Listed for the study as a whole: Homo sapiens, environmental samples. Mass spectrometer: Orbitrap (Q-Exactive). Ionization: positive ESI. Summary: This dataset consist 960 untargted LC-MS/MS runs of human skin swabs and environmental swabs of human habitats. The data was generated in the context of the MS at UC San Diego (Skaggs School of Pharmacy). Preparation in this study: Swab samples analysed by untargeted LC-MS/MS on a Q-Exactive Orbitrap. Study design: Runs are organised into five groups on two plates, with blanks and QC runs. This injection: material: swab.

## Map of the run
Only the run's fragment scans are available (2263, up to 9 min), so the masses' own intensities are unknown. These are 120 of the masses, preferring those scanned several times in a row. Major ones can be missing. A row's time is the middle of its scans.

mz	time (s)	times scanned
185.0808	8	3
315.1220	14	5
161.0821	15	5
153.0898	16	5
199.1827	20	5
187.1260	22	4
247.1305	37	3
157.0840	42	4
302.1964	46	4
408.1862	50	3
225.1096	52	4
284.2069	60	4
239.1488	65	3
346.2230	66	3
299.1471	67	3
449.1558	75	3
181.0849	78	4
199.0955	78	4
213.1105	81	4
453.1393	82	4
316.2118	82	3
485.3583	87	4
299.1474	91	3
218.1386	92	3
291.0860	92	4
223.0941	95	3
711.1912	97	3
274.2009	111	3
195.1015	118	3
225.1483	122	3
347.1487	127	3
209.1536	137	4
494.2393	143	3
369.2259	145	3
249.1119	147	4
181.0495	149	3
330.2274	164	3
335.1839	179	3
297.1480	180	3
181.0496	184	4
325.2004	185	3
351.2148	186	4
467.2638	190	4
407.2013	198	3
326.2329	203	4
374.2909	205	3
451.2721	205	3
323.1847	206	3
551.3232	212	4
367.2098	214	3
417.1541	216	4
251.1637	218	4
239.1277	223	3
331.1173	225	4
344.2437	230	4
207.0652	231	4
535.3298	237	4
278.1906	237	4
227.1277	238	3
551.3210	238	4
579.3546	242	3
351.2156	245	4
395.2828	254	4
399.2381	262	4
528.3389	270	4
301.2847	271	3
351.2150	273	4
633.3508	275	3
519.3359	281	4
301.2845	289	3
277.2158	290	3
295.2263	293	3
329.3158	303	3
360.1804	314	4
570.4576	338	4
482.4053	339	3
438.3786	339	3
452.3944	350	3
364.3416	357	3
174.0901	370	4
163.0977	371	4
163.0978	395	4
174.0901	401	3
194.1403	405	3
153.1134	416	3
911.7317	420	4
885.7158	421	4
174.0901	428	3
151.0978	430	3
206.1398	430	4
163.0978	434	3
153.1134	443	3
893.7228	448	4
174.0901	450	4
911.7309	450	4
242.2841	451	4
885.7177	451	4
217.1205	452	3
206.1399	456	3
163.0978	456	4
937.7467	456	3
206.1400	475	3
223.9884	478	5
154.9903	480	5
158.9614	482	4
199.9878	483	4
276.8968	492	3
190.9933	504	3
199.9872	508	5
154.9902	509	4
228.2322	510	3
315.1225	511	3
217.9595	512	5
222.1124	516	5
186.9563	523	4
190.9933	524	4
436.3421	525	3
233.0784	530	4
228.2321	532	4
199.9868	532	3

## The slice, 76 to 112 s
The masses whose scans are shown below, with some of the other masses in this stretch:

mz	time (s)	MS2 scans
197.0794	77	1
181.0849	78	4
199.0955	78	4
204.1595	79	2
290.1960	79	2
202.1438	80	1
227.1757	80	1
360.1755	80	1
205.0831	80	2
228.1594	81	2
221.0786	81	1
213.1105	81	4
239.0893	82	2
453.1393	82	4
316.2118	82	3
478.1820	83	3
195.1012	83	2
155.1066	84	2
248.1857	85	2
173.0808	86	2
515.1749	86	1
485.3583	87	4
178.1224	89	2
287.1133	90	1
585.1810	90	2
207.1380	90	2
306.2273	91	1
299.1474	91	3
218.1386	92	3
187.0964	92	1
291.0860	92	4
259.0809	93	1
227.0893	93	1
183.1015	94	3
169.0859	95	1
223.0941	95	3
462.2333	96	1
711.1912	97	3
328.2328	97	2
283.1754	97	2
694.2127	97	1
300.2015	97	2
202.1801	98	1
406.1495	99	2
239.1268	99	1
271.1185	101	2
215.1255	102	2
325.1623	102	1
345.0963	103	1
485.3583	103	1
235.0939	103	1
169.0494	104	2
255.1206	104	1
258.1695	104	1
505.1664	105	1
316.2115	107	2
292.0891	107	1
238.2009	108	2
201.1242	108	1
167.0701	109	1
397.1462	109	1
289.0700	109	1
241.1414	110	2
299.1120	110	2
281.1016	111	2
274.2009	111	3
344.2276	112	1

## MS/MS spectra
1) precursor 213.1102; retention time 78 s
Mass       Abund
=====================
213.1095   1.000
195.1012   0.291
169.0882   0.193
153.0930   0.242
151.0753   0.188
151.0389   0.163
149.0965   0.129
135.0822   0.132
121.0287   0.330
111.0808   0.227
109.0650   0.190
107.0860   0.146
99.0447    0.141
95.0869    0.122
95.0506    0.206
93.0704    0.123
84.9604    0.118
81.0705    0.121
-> Tentative composition C9H18NaO4+. The call may need more than this one scan.

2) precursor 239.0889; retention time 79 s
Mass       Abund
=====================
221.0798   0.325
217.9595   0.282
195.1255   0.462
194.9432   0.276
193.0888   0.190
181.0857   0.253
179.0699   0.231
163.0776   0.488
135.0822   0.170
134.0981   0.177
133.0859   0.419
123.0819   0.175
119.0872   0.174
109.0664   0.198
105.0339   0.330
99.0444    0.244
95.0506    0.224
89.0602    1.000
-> Neutral losses: H2O to 221.0798. Fragments with one fitting formula: 133.0859 C6H13O3+, 99.0444 C5H7O2+, 89.0602 C4H9O2+. Possible markers: 133.0859 (polyethylene glycol unit), 89.0602 (polyethylene glycol unit).

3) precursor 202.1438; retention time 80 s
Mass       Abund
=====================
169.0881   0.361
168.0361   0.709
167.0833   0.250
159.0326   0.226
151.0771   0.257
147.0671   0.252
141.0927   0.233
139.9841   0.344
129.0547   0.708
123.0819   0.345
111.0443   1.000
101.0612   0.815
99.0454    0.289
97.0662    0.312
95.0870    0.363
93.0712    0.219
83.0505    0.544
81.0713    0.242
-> Composition C10H20NO3+; not identified further. A better scan would help confirm this.

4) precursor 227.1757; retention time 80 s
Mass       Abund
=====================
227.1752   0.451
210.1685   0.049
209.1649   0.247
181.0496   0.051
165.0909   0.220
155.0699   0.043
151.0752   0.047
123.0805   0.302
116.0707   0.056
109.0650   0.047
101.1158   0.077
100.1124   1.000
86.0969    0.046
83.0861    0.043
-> Likely formula C12H22N2O2 ([M+H]+, ion C12H23N2O2+).
Peak assignments:
- 227.1752 = C12H23N2O2+ precursor
- 209.1649 = C12H21N2O+ (H2O lost)
- 116.0707 = C5H10NO2+
- 109.0650 = C7H9O+
- 100.1124 = C6H14N+
- 86.0969 = C5H12N+
- 83.0861 = C6H11+
Chance of each structure for C12H22N2O2 [M+H]+:
- 1,8-diazacyclotetradecane-2,7-dione, O=C1CCCCC(=O)NCCCCCCN1, p=0.36
- none of these, p=0.64

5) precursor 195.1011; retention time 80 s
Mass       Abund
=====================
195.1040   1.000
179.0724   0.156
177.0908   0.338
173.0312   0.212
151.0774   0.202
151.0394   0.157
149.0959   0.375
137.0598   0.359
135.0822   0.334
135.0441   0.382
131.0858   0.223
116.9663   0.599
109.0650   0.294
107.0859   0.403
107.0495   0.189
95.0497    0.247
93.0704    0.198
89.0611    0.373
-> Neutral losses: H2O to 177.0908, CH2O2 to 149.0959, CH2O2 + H2O to 131.0858. Fragments with one fitting formula: 131.0858 C10H11+, 109.0650 C7H9O+, 107.0859 C8H11+, 107.0495 C7H7O+, 95.0497 C6H7O+, 93.0704 C7H9+.

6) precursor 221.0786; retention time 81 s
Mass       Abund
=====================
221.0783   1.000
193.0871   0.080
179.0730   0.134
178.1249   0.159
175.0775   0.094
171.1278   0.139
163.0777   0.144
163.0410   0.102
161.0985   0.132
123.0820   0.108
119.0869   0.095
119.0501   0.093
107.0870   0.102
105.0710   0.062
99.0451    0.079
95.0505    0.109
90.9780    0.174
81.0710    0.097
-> Tentative composition C10H14NaO4+. A better scan would help confirm this.

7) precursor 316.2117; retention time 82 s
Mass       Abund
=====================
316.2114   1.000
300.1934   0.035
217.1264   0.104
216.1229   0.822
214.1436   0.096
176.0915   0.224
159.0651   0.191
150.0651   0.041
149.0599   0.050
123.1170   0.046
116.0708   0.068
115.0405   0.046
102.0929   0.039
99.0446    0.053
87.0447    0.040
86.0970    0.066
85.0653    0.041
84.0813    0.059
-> Tentatively COC(=O)CCC(=O)OCCN1C(C)(C)CC(O)CC1(C)C (C16H29NO5, [M+H]+).
Peak assignments:
- 316.2114 = C16H30NO5+ precursor
- 216.1229 = C10H18NO4+
- 214.1436 = C11H20NO3+
- 176.0915 = C7H14NO4+
- 159.0651 = C7H11O4+
- 149.0599 = C9H9O2+
- 123.1170 = C9H15+
- 116.0708 = C5H10NO2+
- 99.0446 = C5H7O2+
- 87.0447 = C4H7O2+
- 86.0970 = C5H12N+
- 85.0653 = C5H9O+
- 84.0813 = C5H10N+
Chance of each structure for C16H29NO5 [M+H]+:
- COC(=O)CCC(=O)OCCN1C(C)(C)CC(O)CC1(C)C, p=0.62
- C=C(CC(=O)OC)OOCCN1C(C)(C)CC(O)CC1(C)C, p=0.06
- COC(=O)CCC(=O)OCCN1C(C)(C)CCC(O)C1(C)C, p=0.03
- none of these, p=0.29

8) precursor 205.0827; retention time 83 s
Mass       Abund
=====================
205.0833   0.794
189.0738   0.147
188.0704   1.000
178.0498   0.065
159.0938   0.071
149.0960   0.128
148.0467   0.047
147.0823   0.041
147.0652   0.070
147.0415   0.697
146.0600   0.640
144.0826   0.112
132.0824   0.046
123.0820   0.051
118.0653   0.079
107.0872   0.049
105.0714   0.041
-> Tentative composition C10H14NaO3+. Some main peaks are unassigned, so the spectrum may be mixed.

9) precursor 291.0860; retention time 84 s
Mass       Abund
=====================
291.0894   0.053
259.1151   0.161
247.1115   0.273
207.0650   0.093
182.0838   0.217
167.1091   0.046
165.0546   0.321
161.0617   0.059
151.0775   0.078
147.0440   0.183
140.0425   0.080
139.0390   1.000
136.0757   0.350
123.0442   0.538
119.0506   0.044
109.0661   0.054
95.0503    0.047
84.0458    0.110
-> Tentatively epicatechin, Oc1cc(O)c2c(c1)OC(c1ccc(O)c(O)c1)C(O)C2 (C15H14O6, [M+H]+).
Peak assignments:
- 291.0894 = C15H15O6+ precursor
- 207.0650 = C11H11O4+ (C4H4O2 lost)
- 165.0546 = C9H9O3+
- 147.0440 = C9H7O2+
- 139.0390 = C7H7O3+
- 123.0442 = C7H7O2+
Chance of each structure for C15H14O6 [M+H]+:
- epicatechin, Oc1cc(O)c2c(c1)OC(c1ccc(O)c(O)c1)C(O)C2, p=0.61
- Oc1cc(O)c(CC2OC2c2ccc(O)c(O)c2)c(O)c1, p=0.03
- 2-(2,3-dihydroxyphenyl)-3,4-dihydro-2H-chromene-3,5,7-triol, Oc1cc(O)c2c(c1)OC(c1cccc(O)c1O)C(O)C2, p=0.03
- none of these, p=0.33

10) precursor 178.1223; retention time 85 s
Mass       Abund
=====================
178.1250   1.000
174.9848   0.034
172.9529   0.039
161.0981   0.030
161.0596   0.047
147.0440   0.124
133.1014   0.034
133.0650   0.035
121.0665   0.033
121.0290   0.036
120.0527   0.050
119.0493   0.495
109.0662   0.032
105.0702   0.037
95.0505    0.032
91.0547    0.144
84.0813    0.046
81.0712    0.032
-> Neutral losses: C3H9N to 119.0493. Ranked ion formulas (unconfirmed): C11H16NO+, score 0.60. If right, neutral C11H15NO, [M+H]+. Under C11H16NO+: peaks explained: 133.1014 C10H13+, 133.0650 C9H9O+, 119.0493 C8H7O+, 105.0702 C8H9+, 91.0547 C7H7+, 84.0813 C5H10N+.

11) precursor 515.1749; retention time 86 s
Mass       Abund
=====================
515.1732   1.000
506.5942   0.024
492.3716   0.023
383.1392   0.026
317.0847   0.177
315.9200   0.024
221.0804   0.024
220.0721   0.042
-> Likely formula C21H32O13 ([M+Na]+, ion C21H32NaO13+). Likely class: Organooxygen compounds.
Peak assignments:
- 515.1732 = C21H32NaO13+ precursor
- 317.0847 = C11H18NaO9+
- 221.0804 = C12H13O4+

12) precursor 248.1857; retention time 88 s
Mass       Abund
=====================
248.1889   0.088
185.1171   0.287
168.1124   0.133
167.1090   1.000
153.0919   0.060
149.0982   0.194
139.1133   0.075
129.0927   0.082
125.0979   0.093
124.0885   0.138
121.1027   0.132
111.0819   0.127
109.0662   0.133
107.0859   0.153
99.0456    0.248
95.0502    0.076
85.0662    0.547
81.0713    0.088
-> Composition C12H26NO4+; not identified further. A better scan would help confirm this. Some main peaks are unassigned, so the spectrum may be mixed.

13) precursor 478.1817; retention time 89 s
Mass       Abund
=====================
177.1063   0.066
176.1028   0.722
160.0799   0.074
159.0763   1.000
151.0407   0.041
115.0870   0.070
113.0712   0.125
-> Fragments with one fitting formula: 159.0763 C6H11N2O3+, 115.0870 C5H11N2O+, 113.0712 C5H9N2O+.

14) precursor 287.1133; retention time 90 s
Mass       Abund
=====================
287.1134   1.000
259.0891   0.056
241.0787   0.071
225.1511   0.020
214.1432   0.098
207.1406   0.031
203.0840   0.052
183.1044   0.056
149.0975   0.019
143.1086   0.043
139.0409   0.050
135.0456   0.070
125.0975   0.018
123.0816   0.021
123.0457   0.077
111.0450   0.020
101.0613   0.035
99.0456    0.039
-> Unknown.

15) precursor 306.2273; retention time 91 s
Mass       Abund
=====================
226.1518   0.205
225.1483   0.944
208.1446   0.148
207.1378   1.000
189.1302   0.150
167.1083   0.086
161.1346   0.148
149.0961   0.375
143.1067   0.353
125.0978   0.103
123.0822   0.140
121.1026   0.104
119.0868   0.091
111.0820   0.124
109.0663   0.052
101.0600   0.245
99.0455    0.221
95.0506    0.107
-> Fragments with one fitting formula: 143.1067 C8H15O2+, 101.0600 C5H9O2+. Ranked ion formulas (unconfirmed): C15H32NO5+, score 0.49.

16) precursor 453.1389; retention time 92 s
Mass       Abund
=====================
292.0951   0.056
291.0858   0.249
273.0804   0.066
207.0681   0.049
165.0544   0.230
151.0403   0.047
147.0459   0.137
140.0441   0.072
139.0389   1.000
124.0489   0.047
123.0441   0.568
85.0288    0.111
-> Tentatively Catechin 7-O-glucopyranoside, OCC1OC(Oc2cc(O)c3c(c2)OC(c2ccc(O)c(O)c2)C(O)C3)C(O)C(O)C1O or a related isomer (C21H24O11, [M+H]+).
Peak assignments:
- 291.0858 = C15H15O6+
- 165.0544 = C9H9O3+
- 139.0389 = C7H7O3+
- 123.0441 = C7H7O2+
- 85.0288 = C4H5O2+

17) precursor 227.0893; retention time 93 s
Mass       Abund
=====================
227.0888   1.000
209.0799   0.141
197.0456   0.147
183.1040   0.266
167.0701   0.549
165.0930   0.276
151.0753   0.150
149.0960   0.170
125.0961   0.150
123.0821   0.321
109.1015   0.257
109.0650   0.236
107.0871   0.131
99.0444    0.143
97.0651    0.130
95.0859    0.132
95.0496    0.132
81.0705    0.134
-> Neutral losses: H2O to 209.0799. Fragments with one fitting formula: 149.0960 C10H13O+, 99.0444 C5H7O2+, 97.0651 C6H9O+, 95.0859 C7H11+, 81.0705 C6H9+.

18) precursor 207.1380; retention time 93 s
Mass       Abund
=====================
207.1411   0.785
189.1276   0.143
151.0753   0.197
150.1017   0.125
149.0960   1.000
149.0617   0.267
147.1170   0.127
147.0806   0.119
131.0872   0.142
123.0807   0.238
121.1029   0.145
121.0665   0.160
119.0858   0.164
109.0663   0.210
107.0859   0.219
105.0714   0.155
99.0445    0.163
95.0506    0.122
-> Neutral losses: H2O to 189.1276, C4H8 to 151.0753, C2H4O2 to 147.1170. Ranked ion formulas (unconfirmed): C13H19O2+, score 0.71. Under C13H19O2+: peaks explained: 189.1276 C13H17O+, 151.0753 C9H11O2+, 149.0960 C10H13O+, 147.1170 C11H15+, 147.0806 C10H11O+, 119.0858 C9H11+, 107.0859 C8H11+, 99.0445 C5H7O2+.

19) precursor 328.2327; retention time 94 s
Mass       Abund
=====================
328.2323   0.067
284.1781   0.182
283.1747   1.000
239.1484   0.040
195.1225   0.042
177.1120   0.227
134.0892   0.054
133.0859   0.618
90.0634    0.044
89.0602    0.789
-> Tentatively CCOCCOCCOCCOCCOCCOCCO (C14H30O7, [M+NH4]+). Likely class: Organooxygen compounds.
Peak assignments:
- 328.2323 = C14H34NO7+ precursor
- 283.1747 = C12H27O7+ (C2H7N lost)
- 239.1484 = C10H23O6+ (C4H11NO lost)
- 195.1225 = C8H19O5+
- 177.1120 = C8H17O4+
- 133.0859 = C6H13O3+
- 89.0602 = C4H9O2+
Chance of each structure for C14H30O7 [M+NH4]+:
- CCOCCOCCOCCOCCOCCOCCO, p=0.62
- none of these, p=0.38

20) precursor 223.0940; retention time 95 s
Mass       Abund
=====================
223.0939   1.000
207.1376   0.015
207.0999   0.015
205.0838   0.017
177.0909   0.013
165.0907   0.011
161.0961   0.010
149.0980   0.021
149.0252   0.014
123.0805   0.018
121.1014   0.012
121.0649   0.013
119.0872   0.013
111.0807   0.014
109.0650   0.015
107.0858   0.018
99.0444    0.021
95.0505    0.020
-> Tentative composition C10H16NaO4+.

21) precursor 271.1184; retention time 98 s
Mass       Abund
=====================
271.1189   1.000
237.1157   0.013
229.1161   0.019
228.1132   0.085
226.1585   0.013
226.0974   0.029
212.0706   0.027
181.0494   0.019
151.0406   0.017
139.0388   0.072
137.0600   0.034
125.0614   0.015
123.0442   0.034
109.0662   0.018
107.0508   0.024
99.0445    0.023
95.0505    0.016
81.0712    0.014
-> Neutral losses: HNCO to 228.1132, CH3NO to 226.0974, C6H10O4 to 125.0614, C6H10O5 to 109.0662. Fragments with one fitting formula: 123.0442 C7H7O2+, 99.0445 C5H7O2+.

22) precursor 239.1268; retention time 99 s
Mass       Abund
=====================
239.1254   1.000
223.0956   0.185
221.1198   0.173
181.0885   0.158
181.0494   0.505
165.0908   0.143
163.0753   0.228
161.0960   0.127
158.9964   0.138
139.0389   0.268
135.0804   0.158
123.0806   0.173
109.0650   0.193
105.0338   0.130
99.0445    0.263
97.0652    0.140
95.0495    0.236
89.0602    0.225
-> Ranked ion formulas (unconfirmed): C13H19O4+, score 0.73. If right, neutral C13H18O4, [M+H]+. Under C13H19O4+: assigned product ions: 181.0494 C9H9O4+, 165.0908 C10H13O2+, 163.0753 C10H11O2+, 161.0960 C11H13O+, 139.0389 C7H7O3+, 109.0650 C7H9O+, 105.0338 C7H5O+, 99.0445 C5H7O2+, 97.0652 C6H9O+, 95.0495 C6H7O+, 89.0602 C4H9O2+.

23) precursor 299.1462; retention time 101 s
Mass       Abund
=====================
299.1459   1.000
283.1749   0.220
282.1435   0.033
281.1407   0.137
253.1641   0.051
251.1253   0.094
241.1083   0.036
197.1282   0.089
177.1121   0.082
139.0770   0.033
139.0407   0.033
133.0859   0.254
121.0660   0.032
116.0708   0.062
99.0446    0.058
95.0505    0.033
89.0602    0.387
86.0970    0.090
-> Fragments with one fitting formula: 133.0859 C6H13O3+, 116.0708 C5H10NO2+, 99.0446 C5H7O2+, 89.0602 C4H9O2+, 86.0970 C5H12N+. Possible markers: 133.0859 (polyethylene glycol unit), 89.0602 (polyethylene glycol unit), 86.0970 (leucine or isoleucine immonium).

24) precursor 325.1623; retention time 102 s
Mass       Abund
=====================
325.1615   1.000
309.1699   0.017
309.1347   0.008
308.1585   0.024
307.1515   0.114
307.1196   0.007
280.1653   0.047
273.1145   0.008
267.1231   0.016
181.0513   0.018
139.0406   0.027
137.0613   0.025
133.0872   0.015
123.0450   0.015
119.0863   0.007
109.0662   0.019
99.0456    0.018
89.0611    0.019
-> Likely formula C15H26O6 ([M+Na]+, ion C15H26NaO6+).
Peak assignments:
- 325.1615 = C15H26NaO6+ precursor
- 307.1515 = C15H24NaO5+ (H2O lost)
- 123.0450 = C7H7O2+
- 119.0863 = C9H11+

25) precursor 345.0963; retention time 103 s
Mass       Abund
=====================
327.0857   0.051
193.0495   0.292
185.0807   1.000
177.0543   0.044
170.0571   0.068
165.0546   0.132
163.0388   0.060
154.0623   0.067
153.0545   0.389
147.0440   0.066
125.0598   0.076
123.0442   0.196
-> Likely formula C18H16O7 ([M+H]+, ion C18H17O7+).
Peak assignments:
- 327.0857 = C18H15O6+ (H2O lost)
- 193.0495 = C10H9O4+
- 177.0543 = C10H9O3+
- 165.0546 = C9H9O3+
- 163.0388 = C9H7O3+
- 153.0545 = C8H9O3+
- 147.0440 = C9H7O2+
- 125.0598 = C7H9O2+
- 123.0442 = C7H7O2+

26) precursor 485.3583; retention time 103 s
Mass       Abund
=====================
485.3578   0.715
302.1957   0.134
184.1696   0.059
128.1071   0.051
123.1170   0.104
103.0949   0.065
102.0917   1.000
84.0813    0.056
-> Likely CC1(C)CC(OC(=O)CCC(=O)OC2CC(C)(C)N(CCO)C(C)(C)C2)CC(C)(C)N1CCO (C26H48N2O6, [M+H]+). Likely class: Piperidines.
Peak assignments:
- 485.3578 = C26H49N2O6+ precursor
- 302.1957 = C15H28NO5+ (*OC(=O)CCC(=O)OC1CC(C)(C)N(CCO)C(C)(C)C1)
- 184.1696 = C11H22NO+ (*C1CC(C)(C)N(CCO)C(C)(C)C1)
- 128.1071 = C7H14NO+
- 123.1170 = C9H15+
- 102.0917 = C5H12NO+
- 84.0813 = C5H10N+ tetrahydropyridinium (piperidine type)
Chance of each structure for C26H48N2O6 [M+H]+:
- CC1(C)CC(OC(=O)CCC(=O)OC2CC(C)(C)N(CCO)C(C)(C)C2)CC(C)(C)N1CCO, p=0.72
- CCON1C(C)(C)CC(OC(=O)CCC(=O)OC2CC(C)(C)N(OCC)C(C)(C)C2)CC1(C)C, p=0.04
- none of these, p=0.24

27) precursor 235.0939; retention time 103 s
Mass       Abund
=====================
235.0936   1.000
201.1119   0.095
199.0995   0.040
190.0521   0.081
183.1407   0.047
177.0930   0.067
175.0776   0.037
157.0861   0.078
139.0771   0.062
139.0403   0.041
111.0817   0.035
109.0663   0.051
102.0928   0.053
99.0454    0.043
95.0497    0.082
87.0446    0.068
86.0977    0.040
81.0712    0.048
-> Fragments with one fitting formula: 157.0861 C8H13O3+, 95.0497 C6H7O+, 87.0446 C4H7O2+.

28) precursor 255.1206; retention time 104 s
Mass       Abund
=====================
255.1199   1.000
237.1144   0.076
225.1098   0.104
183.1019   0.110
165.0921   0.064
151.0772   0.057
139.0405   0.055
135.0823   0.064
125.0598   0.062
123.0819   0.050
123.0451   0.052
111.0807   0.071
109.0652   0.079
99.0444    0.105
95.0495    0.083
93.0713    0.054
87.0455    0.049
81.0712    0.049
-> Tentative composition C11H20NaO5+. Another ion of the same compound would help confirm this.

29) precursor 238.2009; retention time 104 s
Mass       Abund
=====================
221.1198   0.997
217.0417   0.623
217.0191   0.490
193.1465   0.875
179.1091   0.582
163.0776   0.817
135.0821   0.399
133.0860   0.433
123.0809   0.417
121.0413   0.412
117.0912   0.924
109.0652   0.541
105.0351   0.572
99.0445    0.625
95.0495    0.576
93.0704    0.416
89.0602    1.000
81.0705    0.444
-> Tentative composition C11H28NO4+. A better scan would help confirm this. Some main peaks are unassigned, so the spectrum may be mixed.

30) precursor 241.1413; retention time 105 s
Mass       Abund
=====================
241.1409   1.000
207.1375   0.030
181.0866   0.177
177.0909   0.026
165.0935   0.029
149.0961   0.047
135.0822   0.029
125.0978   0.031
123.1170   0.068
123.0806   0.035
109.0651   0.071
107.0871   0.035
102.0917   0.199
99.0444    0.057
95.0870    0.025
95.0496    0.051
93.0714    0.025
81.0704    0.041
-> Tentative composition C11H22NaO4+. A better scan would help confirm this.

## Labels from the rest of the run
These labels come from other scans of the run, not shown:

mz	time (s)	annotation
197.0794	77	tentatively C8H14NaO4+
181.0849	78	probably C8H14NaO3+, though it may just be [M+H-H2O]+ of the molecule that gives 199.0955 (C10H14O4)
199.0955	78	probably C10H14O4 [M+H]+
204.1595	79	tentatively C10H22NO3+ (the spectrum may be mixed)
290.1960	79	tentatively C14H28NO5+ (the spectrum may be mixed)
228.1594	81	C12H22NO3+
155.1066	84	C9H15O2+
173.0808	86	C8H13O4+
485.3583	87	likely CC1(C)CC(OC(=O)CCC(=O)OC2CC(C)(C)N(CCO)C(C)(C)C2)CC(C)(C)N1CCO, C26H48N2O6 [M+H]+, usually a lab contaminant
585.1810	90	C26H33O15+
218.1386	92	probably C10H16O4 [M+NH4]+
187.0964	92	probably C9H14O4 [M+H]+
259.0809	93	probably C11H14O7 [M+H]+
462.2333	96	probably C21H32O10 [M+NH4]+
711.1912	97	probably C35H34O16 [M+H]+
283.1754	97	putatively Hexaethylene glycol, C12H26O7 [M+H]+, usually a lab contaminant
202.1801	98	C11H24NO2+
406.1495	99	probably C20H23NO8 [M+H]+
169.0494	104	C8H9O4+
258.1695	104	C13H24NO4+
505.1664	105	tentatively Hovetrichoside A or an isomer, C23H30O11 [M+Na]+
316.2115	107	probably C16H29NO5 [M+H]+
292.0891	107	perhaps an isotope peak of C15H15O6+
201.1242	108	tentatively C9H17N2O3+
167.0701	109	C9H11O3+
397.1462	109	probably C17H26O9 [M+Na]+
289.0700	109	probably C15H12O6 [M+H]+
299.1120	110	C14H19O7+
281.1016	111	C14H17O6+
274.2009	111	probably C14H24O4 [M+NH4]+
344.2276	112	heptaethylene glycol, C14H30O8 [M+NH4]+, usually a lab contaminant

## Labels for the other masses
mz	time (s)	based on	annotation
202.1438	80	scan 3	probably C10H20NO3+
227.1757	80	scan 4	probably C12H22N2O2 [M+H]+
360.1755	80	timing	probably [M+2Na-H]+ of the molecule that gives 316.2118 (tentatively COC(=O)CCC(=O)OCCN1C(C)(C)CC(O)CC1(C)C), usually a lab contaminant
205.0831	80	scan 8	tentatively C10H14NaO3+ (the spectrum may be mixed)
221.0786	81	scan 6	tentatively C10H14NaO4+
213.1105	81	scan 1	tentatively C9H18NaO4+
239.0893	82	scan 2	unknown
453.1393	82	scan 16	tentatively Catechin 7-O-glucopyranoside or an isomer, C21H24O11 [M+H]+
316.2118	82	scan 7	tentatively COC(=O)CCC(=O)OCCN1C(C)(C)CC(O)CC1(C)C, C16H29NO5 [M+H]+, usually a lab contaminant
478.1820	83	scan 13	unknown
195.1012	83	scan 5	unknown
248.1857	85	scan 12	probably C12H26NO4+ (the spectrum may be mixed)
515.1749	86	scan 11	probably C21H32O13 [M+Na]+
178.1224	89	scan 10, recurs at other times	unknown (perhaps background, or a peak's tail)
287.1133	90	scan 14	unknown
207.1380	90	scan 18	unknown
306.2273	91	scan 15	unknown
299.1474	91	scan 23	unknown
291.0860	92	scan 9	tentatively epicatechin, C15H14O6 [M+H]+
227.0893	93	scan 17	unknown
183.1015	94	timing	probably [M+H-H2O]+ of the molecule that gives 218.1386 (C10H16O4)
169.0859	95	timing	probably [M+H-H2O]+ of the molecule that gives 187.0964 (C9H14O4)
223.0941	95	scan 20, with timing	probably [M+Na]+ of the molecule that gives 218.1386 (C10H16O4)
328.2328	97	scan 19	tentatively CCOCCOCCOCCOCCOCCOCCO, C14H30O7 [M+NH4]+, usually a lab contaminant
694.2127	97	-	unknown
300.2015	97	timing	probably [M+NH4]+ of the molecule that gives 283.1754 (putatively Hexaethylene glycol), usually a lab contaminant
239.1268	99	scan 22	unknown
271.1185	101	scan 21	unknown
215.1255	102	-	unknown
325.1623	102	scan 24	probably C15H26O6 [M+Na]+
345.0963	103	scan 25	probably C18H16O7 [M+H]+
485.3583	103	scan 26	likely CC1(C)CC(OC(=O)CCC(=O)OC2CC(C)(C)N(CCO)C(C)(C)C2)CC(C)(C)N1CCO, C26H48N2O6 [M+H]+, usually a lab contaminant
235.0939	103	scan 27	unknown
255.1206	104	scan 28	tentatively C11H20NaO5+
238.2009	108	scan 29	tentatively C11H28NO4+ (the spectrum may be mixed)
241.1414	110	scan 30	tentatively C11H22NaO4+

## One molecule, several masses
- At 82 s, 2 masses probably come from one molecule, tentatively COC(=O)CCC(=O)OCCN1C(C)(C)CC(O)CC1(C)C (C16H29NO5), usually a lab contaminant: 316.2118 [M+H]+ and 360.1755 [M+2Na-H]+.
- At 92 s, 3 masses probably come from one molecule, C10H16O4: 218.1386 [M+NH4]+, 223.0941 [M+Na]+ and 183.1015 [M+H-H2O]+.
- At 92 s, 2 masses probably come from one molecule, C9H14O4: 187.0964 [M+H]+ and 169.0859 [M+H-H2O]+.
- At 97 s, 2 masses probably come from one molecule, putatively Hexaethylene glycol (C12H26O7), usually a lab contaminant: 283.1754 [M+H]+ and 300.2015 [M+NH4]+.